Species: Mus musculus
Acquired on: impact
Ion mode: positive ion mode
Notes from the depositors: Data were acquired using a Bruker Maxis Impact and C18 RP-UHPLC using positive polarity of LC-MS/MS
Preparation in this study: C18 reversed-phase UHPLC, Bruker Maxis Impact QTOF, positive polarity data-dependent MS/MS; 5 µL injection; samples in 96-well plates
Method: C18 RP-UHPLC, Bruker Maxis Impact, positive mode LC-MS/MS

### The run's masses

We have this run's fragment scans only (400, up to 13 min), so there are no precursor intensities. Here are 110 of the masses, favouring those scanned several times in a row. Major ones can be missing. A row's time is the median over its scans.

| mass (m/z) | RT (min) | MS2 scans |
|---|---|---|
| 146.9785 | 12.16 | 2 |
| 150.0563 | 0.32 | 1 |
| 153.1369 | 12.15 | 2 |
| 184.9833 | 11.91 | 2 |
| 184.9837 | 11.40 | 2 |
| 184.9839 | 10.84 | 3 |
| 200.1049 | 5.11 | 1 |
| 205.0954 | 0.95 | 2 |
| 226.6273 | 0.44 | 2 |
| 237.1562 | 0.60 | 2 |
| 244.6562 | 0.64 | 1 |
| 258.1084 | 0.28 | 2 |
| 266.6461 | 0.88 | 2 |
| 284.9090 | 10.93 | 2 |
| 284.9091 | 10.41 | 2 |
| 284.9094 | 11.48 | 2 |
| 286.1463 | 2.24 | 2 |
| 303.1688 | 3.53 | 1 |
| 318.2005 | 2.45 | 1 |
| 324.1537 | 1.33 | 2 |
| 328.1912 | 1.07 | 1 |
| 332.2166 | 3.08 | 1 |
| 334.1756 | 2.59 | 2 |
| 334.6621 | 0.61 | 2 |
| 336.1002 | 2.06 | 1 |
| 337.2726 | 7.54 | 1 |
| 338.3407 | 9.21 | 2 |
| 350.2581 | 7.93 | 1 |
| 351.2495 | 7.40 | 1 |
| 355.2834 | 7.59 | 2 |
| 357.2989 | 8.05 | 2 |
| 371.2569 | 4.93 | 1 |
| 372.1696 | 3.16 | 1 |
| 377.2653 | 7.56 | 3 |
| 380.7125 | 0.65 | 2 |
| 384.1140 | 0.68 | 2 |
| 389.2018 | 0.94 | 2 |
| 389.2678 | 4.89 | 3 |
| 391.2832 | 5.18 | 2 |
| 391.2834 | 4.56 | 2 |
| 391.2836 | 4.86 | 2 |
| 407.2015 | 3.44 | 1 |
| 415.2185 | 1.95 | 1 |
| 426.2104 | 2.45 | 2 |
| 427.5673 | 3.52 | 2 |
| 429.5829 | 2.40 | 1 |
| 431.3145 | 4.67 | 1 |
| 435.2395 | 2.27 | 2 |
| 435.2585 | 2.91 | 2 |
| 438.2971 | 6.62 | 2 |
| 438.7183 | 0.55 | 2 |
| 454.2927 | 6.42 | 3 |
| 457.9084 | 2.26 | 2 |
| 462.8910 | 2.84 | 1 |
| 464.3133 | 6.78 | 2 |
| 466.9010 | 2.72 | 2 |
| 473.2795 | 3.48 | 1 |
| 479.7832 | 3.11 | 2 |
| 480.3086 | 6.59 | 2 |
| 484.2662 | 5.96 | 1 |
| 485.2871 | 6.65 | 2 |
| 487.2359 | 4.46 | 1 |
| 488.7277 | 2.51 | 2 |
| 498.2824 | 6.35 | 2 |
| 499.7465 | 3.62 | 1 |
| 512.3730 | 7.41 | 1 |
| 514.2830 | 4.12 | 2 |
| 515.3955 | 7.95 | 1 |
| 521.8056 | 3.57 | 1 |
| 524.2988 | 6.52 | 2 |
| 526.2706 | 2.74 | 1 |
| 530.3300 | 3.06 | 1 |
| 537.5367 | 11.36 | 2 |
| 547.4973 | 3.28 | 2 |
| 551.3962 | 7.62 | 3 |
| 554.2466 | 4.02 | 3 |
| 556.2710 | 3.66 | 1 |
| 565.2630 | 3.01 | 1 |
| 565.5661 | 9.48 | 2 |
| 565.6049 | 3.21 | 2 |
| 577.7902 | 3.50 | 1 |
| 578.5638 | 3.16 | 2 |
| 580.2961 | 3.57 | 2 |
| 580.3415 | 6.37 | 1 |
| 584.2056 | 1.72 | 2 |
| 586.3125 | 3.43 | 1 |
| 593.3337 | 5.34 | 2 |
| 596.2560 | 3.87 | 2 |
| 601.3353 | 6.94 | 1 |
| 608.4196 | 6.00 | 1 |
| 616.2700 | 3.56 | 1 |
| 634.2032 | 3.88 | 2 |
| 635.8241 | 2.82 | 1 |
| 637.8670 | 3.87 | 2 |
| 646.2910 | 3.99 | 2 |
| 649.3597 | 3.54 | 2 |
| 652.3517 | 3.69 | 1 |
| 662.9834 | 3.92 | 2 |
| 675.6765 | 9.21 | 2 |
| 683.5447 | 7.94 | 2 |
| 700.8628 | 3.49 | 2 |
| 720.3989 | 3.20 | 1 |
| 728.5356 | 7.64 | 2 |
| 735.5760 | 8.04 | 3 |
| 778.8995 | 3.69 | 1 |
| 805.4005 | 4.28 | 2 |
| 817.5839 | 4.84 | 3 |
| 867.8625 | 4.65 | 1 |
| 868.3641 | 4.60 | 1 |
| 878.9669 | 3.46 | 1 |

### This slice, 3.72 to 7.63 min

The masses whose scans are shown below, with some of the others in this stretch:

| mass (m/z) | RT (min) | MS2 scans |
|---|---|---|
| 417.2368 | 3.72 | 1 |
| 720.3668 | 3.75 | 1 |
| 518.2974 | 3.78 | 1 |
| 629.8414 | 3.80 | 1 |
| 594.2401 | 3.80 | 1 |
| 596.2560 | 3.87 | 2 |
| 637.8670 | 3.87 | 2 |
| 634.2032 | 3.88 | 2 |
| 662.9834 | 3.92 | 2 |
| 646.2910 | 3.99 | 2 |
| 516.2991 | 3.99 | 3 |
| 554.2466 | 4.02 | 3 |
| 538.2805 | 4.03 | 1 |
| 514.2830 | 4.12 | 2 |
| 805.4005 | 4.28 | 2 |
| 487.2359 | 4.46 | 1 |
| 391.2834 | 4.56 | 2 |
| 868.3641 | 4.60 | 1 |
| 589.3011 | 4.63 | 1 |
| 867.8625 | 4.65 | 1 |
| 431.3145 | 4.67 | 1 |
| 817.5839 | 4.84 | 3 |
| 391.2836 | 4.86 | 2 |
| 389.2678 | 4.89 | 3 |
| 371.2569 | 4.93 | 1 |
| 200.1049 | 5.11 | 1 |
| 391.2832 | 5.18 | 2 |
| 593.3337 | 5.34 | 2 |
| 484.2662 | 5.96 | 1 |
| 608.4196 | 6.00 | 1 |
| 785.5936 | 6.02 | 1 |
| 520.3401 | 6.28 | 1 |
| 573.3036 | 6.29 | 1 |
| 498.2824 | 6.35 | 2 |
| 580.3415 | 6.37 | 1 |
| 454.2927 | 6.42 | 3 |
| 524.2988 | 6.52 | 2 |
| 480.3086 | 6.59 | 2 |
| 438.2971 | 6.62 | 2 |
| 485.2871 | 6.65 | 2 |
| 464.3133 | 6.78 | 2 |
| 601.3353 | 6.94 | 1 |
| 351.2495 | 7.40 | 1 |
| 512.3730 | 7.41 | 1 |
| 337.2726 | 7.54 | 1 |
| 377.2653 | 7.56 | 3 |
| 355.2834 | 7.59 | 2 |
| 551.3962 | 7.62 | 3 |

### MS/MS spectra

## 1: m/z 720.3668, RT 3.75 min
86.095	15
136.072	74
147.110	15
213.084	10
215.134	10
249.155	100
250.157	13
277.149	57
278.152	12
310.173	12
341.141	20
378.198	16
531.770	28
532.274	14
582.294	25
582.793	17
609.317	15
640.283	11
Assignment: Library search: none. No formula scored well. Low-mass fragments fit 86.095 C5H12N+.

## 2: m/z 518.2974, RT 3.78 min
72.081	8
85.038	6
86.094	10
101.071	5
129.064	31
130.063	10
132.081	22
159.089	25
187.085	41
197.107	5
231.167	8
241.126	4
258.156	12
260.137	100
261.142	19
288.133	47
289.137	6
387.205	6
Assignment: C26H40N5O6+; most likely C26H39N5O6 as [M+H]+. No structure assigned. (p = 0.89).
Peak assignments:
- 72.081 = C4H10N+
- 85.038 = C3H5N2O+
- 86.094 = C5H12N+
- 101.071 = C4H9N2O+
- 129.064 = C5H9N2O2+
- 130.063 = C9H8N+
- 132.081 = C9H10N+
- 159.089 = C10H11N2+
- 187.085 = C11H11N2O+
- 197.107 = C13H13N2+
- 231.167 = C11H23N2O3+
- 241.126 = C10H17N4O3+
- 258.156 = C15H20N3O+
- 260.137 = C14H18N3O2+
- 288.133 = C15H18N3O3+
- 387.205 = C25H27N2O2+
Candidates for C26H39N5O6 [M+H]+, with the chance of each:
- CC(C)CC(NC(=O)C(NC(=O)C(Cc1c[nH]c2ccccc12)NC(=O)C(N)C(C)O)C(C)C)C(=O)O (in silico) (0.05)
- CCC(C)C(NC(=O)C(NC(=O)C(Cc1c[nH]c2ccccc12)NC(=O)C(N)C(C)O)C(C)C)C(=O)O (in silico) (0.05)
- other (0.90)

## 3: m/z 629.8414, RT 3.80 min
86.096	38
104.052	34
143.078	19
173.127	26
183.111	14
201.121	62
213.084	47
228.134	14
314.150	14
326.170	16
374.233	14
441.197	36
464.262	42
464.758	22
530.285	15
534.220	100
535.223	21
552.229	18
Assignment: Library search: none. No formula scored well. Low-mass fragments fit 86.096 C5H12N+. Possible markers: 86.096 (leucine or isoleucine immonium).

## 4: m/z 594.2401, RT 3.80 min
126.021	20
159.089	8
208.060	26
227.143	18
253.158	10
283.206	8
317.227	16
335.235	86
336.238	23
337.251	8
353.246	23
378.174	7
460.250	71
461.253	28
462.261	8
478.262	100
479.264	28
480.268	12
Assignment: C26H44NO10S2+; most likely C26H43NO10S2 as [M+H]+. No structure assigned. (p = 0.82). Class: Steroids and steroid derivatives.
Peak assignments:
- 126.021 = C2H8NO3S+
- 227.143 = C13H23OS+
- 283.206 = C17H31OS+

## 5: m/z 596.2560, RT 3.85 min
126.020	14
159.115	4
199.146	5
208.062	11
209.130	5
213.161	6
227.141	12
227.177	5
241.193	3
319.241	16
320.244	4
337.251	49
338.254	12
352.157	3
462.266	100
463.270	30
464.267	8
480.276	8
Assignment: Tentatively 3-Sulfocholyltaurine, CC(CCC(=O)NCCS(=O)(=O)O)C1CCC2C3C(O)CC4CC(OS(=O)(=O)O)CCC4(C)C3CC(O)C12C or a related isomer (C26H45NO10S2, [M+H]+). (p = 0.53). Class: Steroids and steroid derivatives.
Peak assignments:
- 126.020 = C2H8NO3S+
- 199.146 = C15H19+
- 208.062 = C7H14NO4S+
- 209.130 = C16H17+
- 213.161 = C16H21+
- 227.141 = C16H19O+
- 227.177 = C17H23+
Candidates for C26H45NO10S2 [M+H]+, with the chance of each:
- 3-Sulfocholyltaurine, CC(CCC(=O)NCCS(=O)(=O)O)C1CCC2C3C(O)CC4CC(OS(=O)(=O)O)CCC4(C)C3CC(O)C12C (0.40)
- CC(CCC(=O)NCCS(=O)(=O)O)C1CCC2C3C(OS(=O)(=O)O)CC4CC(O)CCC4(C)C3CC(O)C12C (0.13)
- CC(CCC(=O)NCCS(=O)(=O)O)C1CCC2C3C(OS(=O)(=O)O)C(O)C4CC(O)CCC4(C)C3CCC12C (0.06)
- other (0.41)

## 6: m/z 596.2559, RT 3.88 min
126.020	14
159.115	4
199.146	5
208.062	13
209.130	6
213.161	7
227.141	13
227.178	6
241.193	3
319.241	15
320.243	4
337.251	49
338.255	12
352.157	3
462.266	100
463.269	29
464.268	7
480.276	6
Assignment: Tentatively 3-Sulfocholyltaurine, CC(CCC(=O)NCCS(=O)(=O)O)C1CCC2C3C(O)CC4CC(OS(=O)(=O)O)CCC4(C)C3CC(O)C12C or a related isomer (C26H45NO10S2, [M+H]+). (p = 0.53). Class: Steroids and steroid derivatives.
Peak assignments:
- 126.020 = C2H8NO3S+
- 159.115 = C12H15+
- 199.146 = C15H19+
- 208.062 = C7H14NO4S+
- 209.130 = C16H17+
- 213.161 = C16H21+
- 227.141 = C16H19O+
- 227.178 = C17H23+
Candidates for C26H45NO10S2 [M+H]+, with the chance of each:
- 3-Sulfocholyltaurine, CC(CCC(=O)NCCS(=O)(=O)O)C1CCC2C3C(O)CC4CC(OS(=O)(=O)O)CCC4(C)C3CC(O)C12C (0.40)
- CC(CCC(=O)NCCS(=O)(=O)O)C1CCC2C3C(OS(=O)(=O)O)CC4CC(O)CCC4(C)C3CC(O)C12C (0.13)
- CC(CCC(=O)NCCS(=O)(=O)O)C1CCC2C3C(OS(=O)(=O)O)C(O)C4CC(O)CCC4(C)C3CCC12C (0.06)
- other (0.41)

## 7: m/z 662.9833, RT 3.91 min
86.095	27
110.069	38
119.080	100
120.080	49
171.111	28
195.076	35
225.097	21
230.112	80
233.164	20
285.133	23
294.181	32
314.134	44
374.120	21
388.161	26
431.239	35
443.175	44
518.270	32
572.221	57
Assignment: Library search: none. No formula scored well. Low-mass fragments fit 119.080 C4H11N2O2+, 86.095 C5H12N+. Possible markers: 86.095 (leucine or isoleucine immonium).

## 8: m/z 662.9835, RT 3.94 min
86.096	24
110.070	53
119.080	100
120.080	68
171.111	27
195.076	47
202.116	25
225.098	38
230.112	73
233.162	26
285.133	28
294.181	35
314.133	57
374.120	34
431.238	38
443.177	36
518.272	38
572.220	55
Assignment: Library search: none. No formula scored well. Low-mass fragments fit 120.080 C8H10N+, 86.096 C5H12N+. Possible markers: 120.080 (phenylalanine immonium), 86.096 (leucine or isoleucine immonium).

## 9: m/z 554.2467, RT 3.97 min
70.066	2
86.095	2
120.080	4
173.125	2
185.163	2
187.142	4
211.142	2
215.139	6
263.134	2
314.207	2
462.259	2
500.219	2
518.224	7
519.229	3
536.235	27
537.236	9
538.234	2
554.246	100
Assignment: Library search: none. Ranked ion formulas (unconfirmed): C27H37N3NaO8+, score 0.28; C29H36N3O8+, score 0.11. Precursor loses H2O to 536.235, 2 H2O to 518.224. Low-mass fragments fit 120.080 C8H10N+, 86.095 C5H12N+, 70.066 C4H8N+.

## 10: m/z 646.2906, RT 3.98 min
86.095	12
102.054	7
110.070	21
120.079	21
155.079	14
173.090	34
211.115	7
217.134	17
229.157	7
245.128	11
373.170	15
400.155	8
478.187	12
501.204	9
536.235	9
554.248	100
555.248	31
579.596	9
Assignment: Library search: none. No formula scored well. Low-mass fragments fit 102.054 C4H8NO2+, 86.095 C5H12N+.

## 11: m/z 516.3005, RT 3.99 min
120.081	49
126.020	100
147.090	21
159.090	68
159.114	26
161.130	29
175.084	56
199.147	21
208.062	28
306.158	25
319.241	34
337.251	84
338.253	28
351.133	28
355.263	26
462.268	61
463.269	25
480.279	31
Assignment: C26H46NO7S+; most likely C26H45NO7S as [M+H]+. No structure assigned. (p = 0.78). Class: Steroids and steroid derivatives.
Peak assignments:
- 120.081 = C8H10N+
- 126.020 = C2H8NO3S+
- 159.114 = C12H15+
- 161.130 = C12H17+
- 199.147 = C15H19+
- 208.062 = C7H14NO4S+
Candidates for C26H45NO7S [M+H]+, with the chance of each:
- taurohyocholic acid, CC(CCC(=O)NCCS(=O)(=O)O)C1CCC2C3C(O)C(O)C4CC(O)CCC4(C)C3CCC12C (0.24)
- CC(CCC(=O)NCCS(=O)(=O)O)C1CCC2C3(O)CCC4CC(O)CCC4(C)C3CC(O)C12C (0.03)
- other (0.73)

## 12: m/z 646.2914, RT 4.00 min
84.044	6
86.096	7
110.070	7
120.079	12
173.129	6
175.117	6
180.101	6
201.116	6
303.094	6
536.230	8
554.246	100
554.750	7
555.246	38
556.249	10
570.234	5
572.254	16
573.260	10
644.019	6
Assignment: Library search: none. No formula scored well. Low-mass fragments fit 86.096 C5H12N+, 84.044 C4H6NO+.

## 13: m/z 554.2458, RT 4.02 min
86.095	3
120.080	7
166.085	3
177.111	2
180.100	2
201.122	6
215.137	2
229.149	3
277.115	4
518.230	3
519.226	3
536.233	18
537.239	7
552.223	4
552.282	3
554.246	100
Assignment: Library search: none. Ranked ion formulas (unconfirmed): C27H37N3NaO8+, score 0.42. Precursor loses H2O to 536.233. Low-mass fragments fit 120.080 C8H10N+, 86.095 C5H12N+. Possible markers: 120.080 (phenylalanine immonium).

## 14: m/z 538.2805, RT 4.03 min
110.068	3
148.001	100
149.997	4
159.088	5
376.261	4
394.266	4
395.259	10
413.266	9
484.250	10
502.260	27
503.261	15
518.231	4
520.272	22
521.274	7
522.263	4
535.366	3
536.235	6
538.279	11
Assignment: Comes out with scan 11, and the two masses fit one molecule, C26H45NO7S, as [M+H]+ there and [M+Na]+ here. [M+Na]+ of C26H45NO7S. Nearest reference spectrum Taurocholic acid, CC(CCC(=O)NCCS(=O)(=O)O)C1CCC2C3C(O)CC4CC(O)CCC4(C)C3CC(O)C12C; the fit is partial, so an isomer is as likely. Could also be taurohyocholic acid (CC(CCC(=O)NCCS(=O)(=O)O)C1CCC2C3C(O)C(O)C4CC(O)CCC4(C)C3CCC12C).

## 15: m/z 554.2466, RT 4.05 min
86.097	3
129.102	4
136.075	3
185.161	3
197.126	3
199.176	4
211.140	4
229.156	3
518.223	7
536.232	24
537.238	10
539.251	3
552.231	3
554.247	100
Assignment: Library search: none. Ranked ion formulas (unconfirmed): C29H36N3O8+, score 0.16; C27H37N3NaO8+, score 0.09. Precursor loses H2O to 536.232, 2 H2O to 518.223. Low-mass fragments fit 86.097 C5H12N+.

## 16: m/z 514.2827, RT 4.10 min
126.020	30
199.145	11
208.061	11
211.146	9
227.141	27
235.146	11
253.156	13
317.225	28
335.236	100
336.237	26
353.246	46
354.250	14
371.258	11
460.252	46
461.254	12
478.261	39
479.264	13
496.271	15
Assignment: Likely 7-oxo-taurodeoxycholate, CC(CCC(=O)NCCS(=O)(=O)O)C1CCC2C3C(=O)CC4CC(O)CCC4(C)C3CC(O)C12C (C26H43NO7S, [M+H]+). (p = 0.70). Class: Steroids and steroid derivatives.
Peak assignments:
- 126.020 = C2H8NO3S+
- 199.145 = C15H19+
- 208.061 = C7H14NO4S+ from *C(C)CCC(=O)NCCS(=O)(=O)O
- 211.146 = C16H19+
- 227.141 = C16H19O+
- 235.146 = C18H19+
- 253.156 = C18H21O+
- 371.258 = C21H39O3S+
- 478.261 = C26H40NO5S+ loss of 2 H2O
- 496.271 = C26H42NO6S+ loss of H2O
Candidates for C26H43NO7S [M+H]+, with the chance of each:
- 7-oxo-taurodeoxycholate, CC(CCC(=O)NCCS(=O)(=O)O)C1CCC2C3C(=O)CC4CC(O)CCC4(C)C3CC(O)C12C (0.70)
- other (0.30)

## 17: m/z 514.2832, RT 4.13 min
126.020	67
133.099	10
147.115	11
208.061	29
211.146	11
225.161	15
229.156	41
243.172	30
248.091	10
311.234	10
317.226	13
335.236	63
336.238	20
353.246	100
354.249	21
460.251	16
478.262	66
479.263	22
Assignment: [M+H]+ of C26H43NO7S; best candidate, uncertain: 7-oxo-taurodeoxycholate, CC(CCC(=O)NCCS(=O)(=O)O)C1CCC2C3C(=O)CC4CC(O)CCC4(C)C3CC(O)C12C. (p = 0.66). Class: Steroids and steroid derivatives.
Peak assignments:
- 126.020 = C2H8NO3S+
- 133.099 = C10H13+
- 147.115 = C11H15+
- 208.061 = C7H14NO4S+
- 211.146 = C16H19+
- 225.161 = C17H21+
- 229.156 = C16H21O+
- 243.172 = C17H23O+
- 311.234 = C22H31O+
- 460.251 = C26H38NO4S+ loss of 3 H2O
Candidates for C26H43NO7S [M+H]+, with the chance of each:
- 7-oxo-taurodeoxycholate, CC(CCC(=O)NCCS(=O)(=O)O)C1CCC2C3C(=O)CC4CC(O)CCC4(C)C3CC(O)C12C (0.66)
- other (0.34)

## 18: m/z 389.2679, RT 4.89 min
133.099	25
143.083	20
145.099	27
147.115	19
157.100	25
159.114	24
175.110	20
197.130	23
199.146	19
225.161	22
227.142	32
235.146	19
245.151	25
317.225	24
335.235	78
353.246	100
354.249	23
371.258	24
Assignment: Tentatively 7-Ketodeoxycholic acid, CC(CCC(=O)O)C1CCC2C3C(=O)CC4CC(O)CCC4(C)C3CC(O)C12C or a related isomer (C24H38O5, [M+H-H2O]+). (p = 0.68). Class: Steroids and steroid derivatives.
Peak assignments:
- 133.099 = C10H13+
- 143.083 = C11H11+
- 145.099 = C11H13+
- 147.115 = C11H15+
- 157.100 = C12H13+
- 159.114 = C12H15+
- 175.110 = C12H15O+
- 197.130 = C15H17+
- 199.146 = C15H19+
- 225.161 = C17H21+
- 227.142 = C16H19O+
- 245.151 = C16H21O2+
- 317.225 = C24H29+
- 335.235 = C24H31O+ loss of 3 H2O
- 353.246 = C24H33O2+ loss of 2 H2O
- 371.258 = C24H35O3+ loss of H2O
Candidates, with the chance of each:
- 7-Ketodeoxycholic acid, CC(CCC(=O)O)C1CCC2C3C(=O)CC4CC(O)CCC4(C)C3CC(O)C12C as [M+H-H2O]+ (0.15)
- CC(CCC(=O)O)C1CCC2C3=CCC4CC(O)CCC4(C)C3=CC(O)C21C as [M+H]+ (0.04)
- other (0.81)

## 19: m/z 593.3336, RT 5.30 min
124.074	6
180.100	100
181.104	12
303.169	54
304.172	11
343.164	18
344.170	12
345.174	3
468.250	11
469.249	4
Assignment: [M+H]+ of C33H44N4O6; best candidate, uncertain: Urobilinogen, CCC1=C(C)C(Cc2[nH]c(Cc3[nH]c(CC4NC(=O)C(C)=C4CC)c(C)c3CCC(=O)O)c(CCC(=O)O)c2C)NC1=O. (p = 0.65). Class: Tetrapyrroles and derivatives.
Peak assignments:
- 124.074 = C7H10NO+
- 180.100 = C10H14NO2+
- 344.170 = C22H22N3O+
- 468.250 = C31H34NO3+
Candidates for C33H44N4O6 [M+H]+, with the chance of each:
- Urobilinogen, CCC1=C(C)C(Cc2[nH]c(Cc3[nH]c(CC4NC(=O)C(C)=C4CC)c(C)c3CCC(=O)O)c(CCC(=O)O)c2C)NC1=O (0.65)
- CCC1=C(C)C(Cc2[nH]c(Cc3[nH]c(CC4NC(=O)C(CC)=C4C)c(C)c3CCC(=O)O)c(CCC(=O)O)c2C)NC1=O (0.06)
- other (0.29)

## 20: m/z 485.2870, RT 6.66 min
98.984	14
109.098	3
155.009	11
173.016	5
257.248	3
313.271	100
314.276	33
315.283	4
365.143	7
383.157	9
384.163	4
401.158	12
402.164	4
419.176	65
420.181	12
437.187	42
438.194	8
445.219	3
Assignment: Lipid LPG 16:0 (C22H45O9P, [M+H]+); chains and positions are not fixed.

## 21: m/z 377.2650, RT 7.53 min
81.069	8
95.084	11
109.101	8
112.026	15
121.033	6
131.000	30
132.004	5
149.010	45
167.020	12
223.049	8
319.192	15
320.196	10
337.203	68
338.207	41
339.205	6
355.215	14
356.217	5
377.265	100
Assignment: Composition C21H38NaO4+; not identified further. Another ion of the same compound would help confirm this. Much of the strong signal is not assigned to this ion.

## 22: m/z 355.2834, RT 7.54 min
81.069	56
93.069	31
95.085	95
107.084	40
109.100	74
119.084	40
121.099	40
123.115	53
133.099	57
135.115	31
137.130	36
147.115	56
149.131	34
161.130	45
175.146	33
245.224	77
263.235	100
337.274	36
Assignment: C21H39O4+; most likely C21H38O4 as [M+H]+. No structure assigned. (p = 0.95).
Peak assignments:
- 81.069 = C6H9+
- 93.069 = C7H9+
- 95.085 = C7H11+
- 107.084 = C8H11+
- 109.100 = C8H13+
- 119.084 = C9H11+
- 121.099 = C9H13+
- 123.115 = C9H15+
- 133.099 = C10H13+
- 135.115 = C10H15+
- 137.130 = C10H17+
- 147.115 = C11H15+
- 149.131 = C11H17+
- 161.130 = C12H17+
- 175.146 = C13H19+
- 245.224 = C18H29+
- 263.235 = C18H31O+ loss of C3H8O3

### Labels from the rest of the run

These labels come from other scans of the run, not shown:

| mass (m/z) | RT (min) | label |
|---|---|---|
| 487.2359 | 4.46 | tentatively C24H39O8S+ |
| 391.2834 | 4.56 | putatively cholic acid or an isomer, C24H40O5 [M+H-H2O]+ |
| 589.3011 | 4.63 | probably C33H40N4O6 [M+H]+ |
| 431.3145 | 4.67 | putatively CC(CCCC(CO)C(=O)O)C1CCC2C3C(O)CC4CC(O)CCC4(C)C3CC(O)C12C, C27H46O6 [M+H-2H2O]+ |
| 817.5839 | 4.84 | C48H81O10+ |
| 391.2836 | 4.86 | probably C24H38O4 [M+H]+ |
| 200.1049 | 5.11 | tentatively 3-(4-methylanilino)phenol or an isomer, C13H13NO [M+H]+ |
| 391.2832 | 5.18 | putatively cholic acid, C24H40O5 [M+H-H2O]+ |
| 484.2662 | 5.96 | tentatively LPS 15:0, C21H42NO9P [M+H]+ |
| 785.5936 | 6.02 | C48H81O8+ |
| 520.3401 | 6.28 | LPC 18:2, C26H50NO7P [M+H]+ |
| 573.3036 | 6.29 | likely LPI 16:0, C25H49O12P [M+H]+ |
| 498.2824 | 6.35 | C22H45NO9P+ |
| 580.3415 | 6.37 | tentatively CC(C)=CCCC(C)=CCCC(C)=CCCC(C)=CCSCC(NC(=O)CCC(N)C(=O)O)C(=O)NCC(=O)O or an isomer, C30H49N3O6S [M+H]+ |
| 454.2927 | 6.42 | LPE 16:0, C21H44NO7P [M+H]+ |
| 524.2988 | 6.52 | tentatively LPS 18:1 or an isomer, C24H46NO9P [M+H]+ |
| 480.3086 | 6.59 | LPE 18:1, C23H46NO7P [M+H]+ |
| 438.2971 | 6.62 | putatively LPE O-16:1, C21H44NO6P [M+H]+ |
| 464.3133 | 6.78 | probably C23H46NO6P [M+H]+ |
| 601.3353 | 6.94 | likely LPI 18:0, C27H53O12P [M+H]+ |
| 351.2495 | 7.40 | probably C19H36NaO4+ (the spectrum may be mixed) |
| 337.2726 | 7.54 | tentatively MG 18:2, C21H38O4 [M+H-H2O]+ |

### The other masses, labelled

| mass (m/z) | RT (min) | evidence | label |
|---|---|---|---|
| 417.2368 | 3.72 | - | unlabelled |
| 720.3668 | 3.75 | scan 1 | unlabelled |
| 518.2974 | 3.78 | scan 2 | probably C26H39N5O6 [M+H]+ |
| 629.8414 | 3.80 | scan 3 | unlabelled |
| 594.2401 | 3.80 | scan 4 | probably C26H43NO10S2 [M+H]+ |
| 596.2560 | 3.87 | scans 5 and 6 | tentatively 3-Sulfocholyltaurine or an isomer, C26H45NO10S2 [M+H]+ |
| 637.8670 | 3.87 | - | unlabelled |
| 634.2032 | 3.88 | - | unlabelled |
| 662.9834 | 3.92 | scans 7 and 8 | unlabelled |
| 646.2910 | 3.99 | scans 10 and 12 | unlabelled |
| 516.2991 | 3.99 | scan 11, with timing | probably [M+H]+ of the molecule that gives 538.2805 (tentatively Taurocholic acid or an isomer) |
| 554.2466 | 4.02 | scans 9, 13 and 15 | unlabelled |
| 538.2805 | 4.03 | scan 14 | tentatively Taurocholic acid or an isomer, C26H45NO7S [M+Na]+ |
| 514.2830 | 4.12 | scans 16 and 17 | likely 7-oxo-taurodeoxycholate, C26H43NO7S [M+H]+ |
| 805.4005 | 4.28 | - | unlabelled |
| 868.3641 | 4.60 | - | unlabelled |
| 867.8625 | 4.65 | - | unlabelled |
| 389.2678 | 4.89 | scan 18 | tentatively 7-Ketodeoxycholic acid or an isomer, C24H38O5 [M+H-H2O]+ |
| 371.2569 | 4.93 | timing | probably [M+H-2H2O]+ of the molecule that gives 389.2678 (tentatively 7-Ketodeoxycholic acid or an isomer) |
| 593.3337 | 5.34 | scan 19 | tentatively Urobilinogen, C33H44N4O6 [M+H]+ |
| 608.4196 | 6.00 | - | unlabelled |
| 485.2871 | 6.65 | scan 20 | likely LPG 16:0, C22H45O9P [M+H]+ |
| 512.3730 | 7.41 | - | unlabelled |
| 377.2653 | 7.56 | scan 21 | probably C21H38NaO4+ (the spectrum may be mixed) |
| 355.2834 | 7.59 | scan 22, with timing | probably [M+H]+ of the molecule that gives 337.2726 (tentatively MG 18:2) |
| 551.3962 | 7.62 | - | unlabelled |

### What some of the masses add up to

- At 4.03 min, 2 masses probably come from one molecule, tentatively Taurocholic acid or an isomer (C26H45NO7S): 538.2805 [M+Na]+ and 516.2991 [M+H]+.
- At 4.89 min, 2 masses probably come from one molecule, tentatively 7-Ketodeoxycholic acid or an isomer (C24H38O5): 389.2678 [M+H-H2O]+ and 371.2569 [M+H-2H2O]+.
- At 7.54 min, 2 masses probably come from one molecule, tentatively MG 18:2 (C21H38O4): 337.2726 [M+H-H2O]+ and 355.2834 [M+H]+.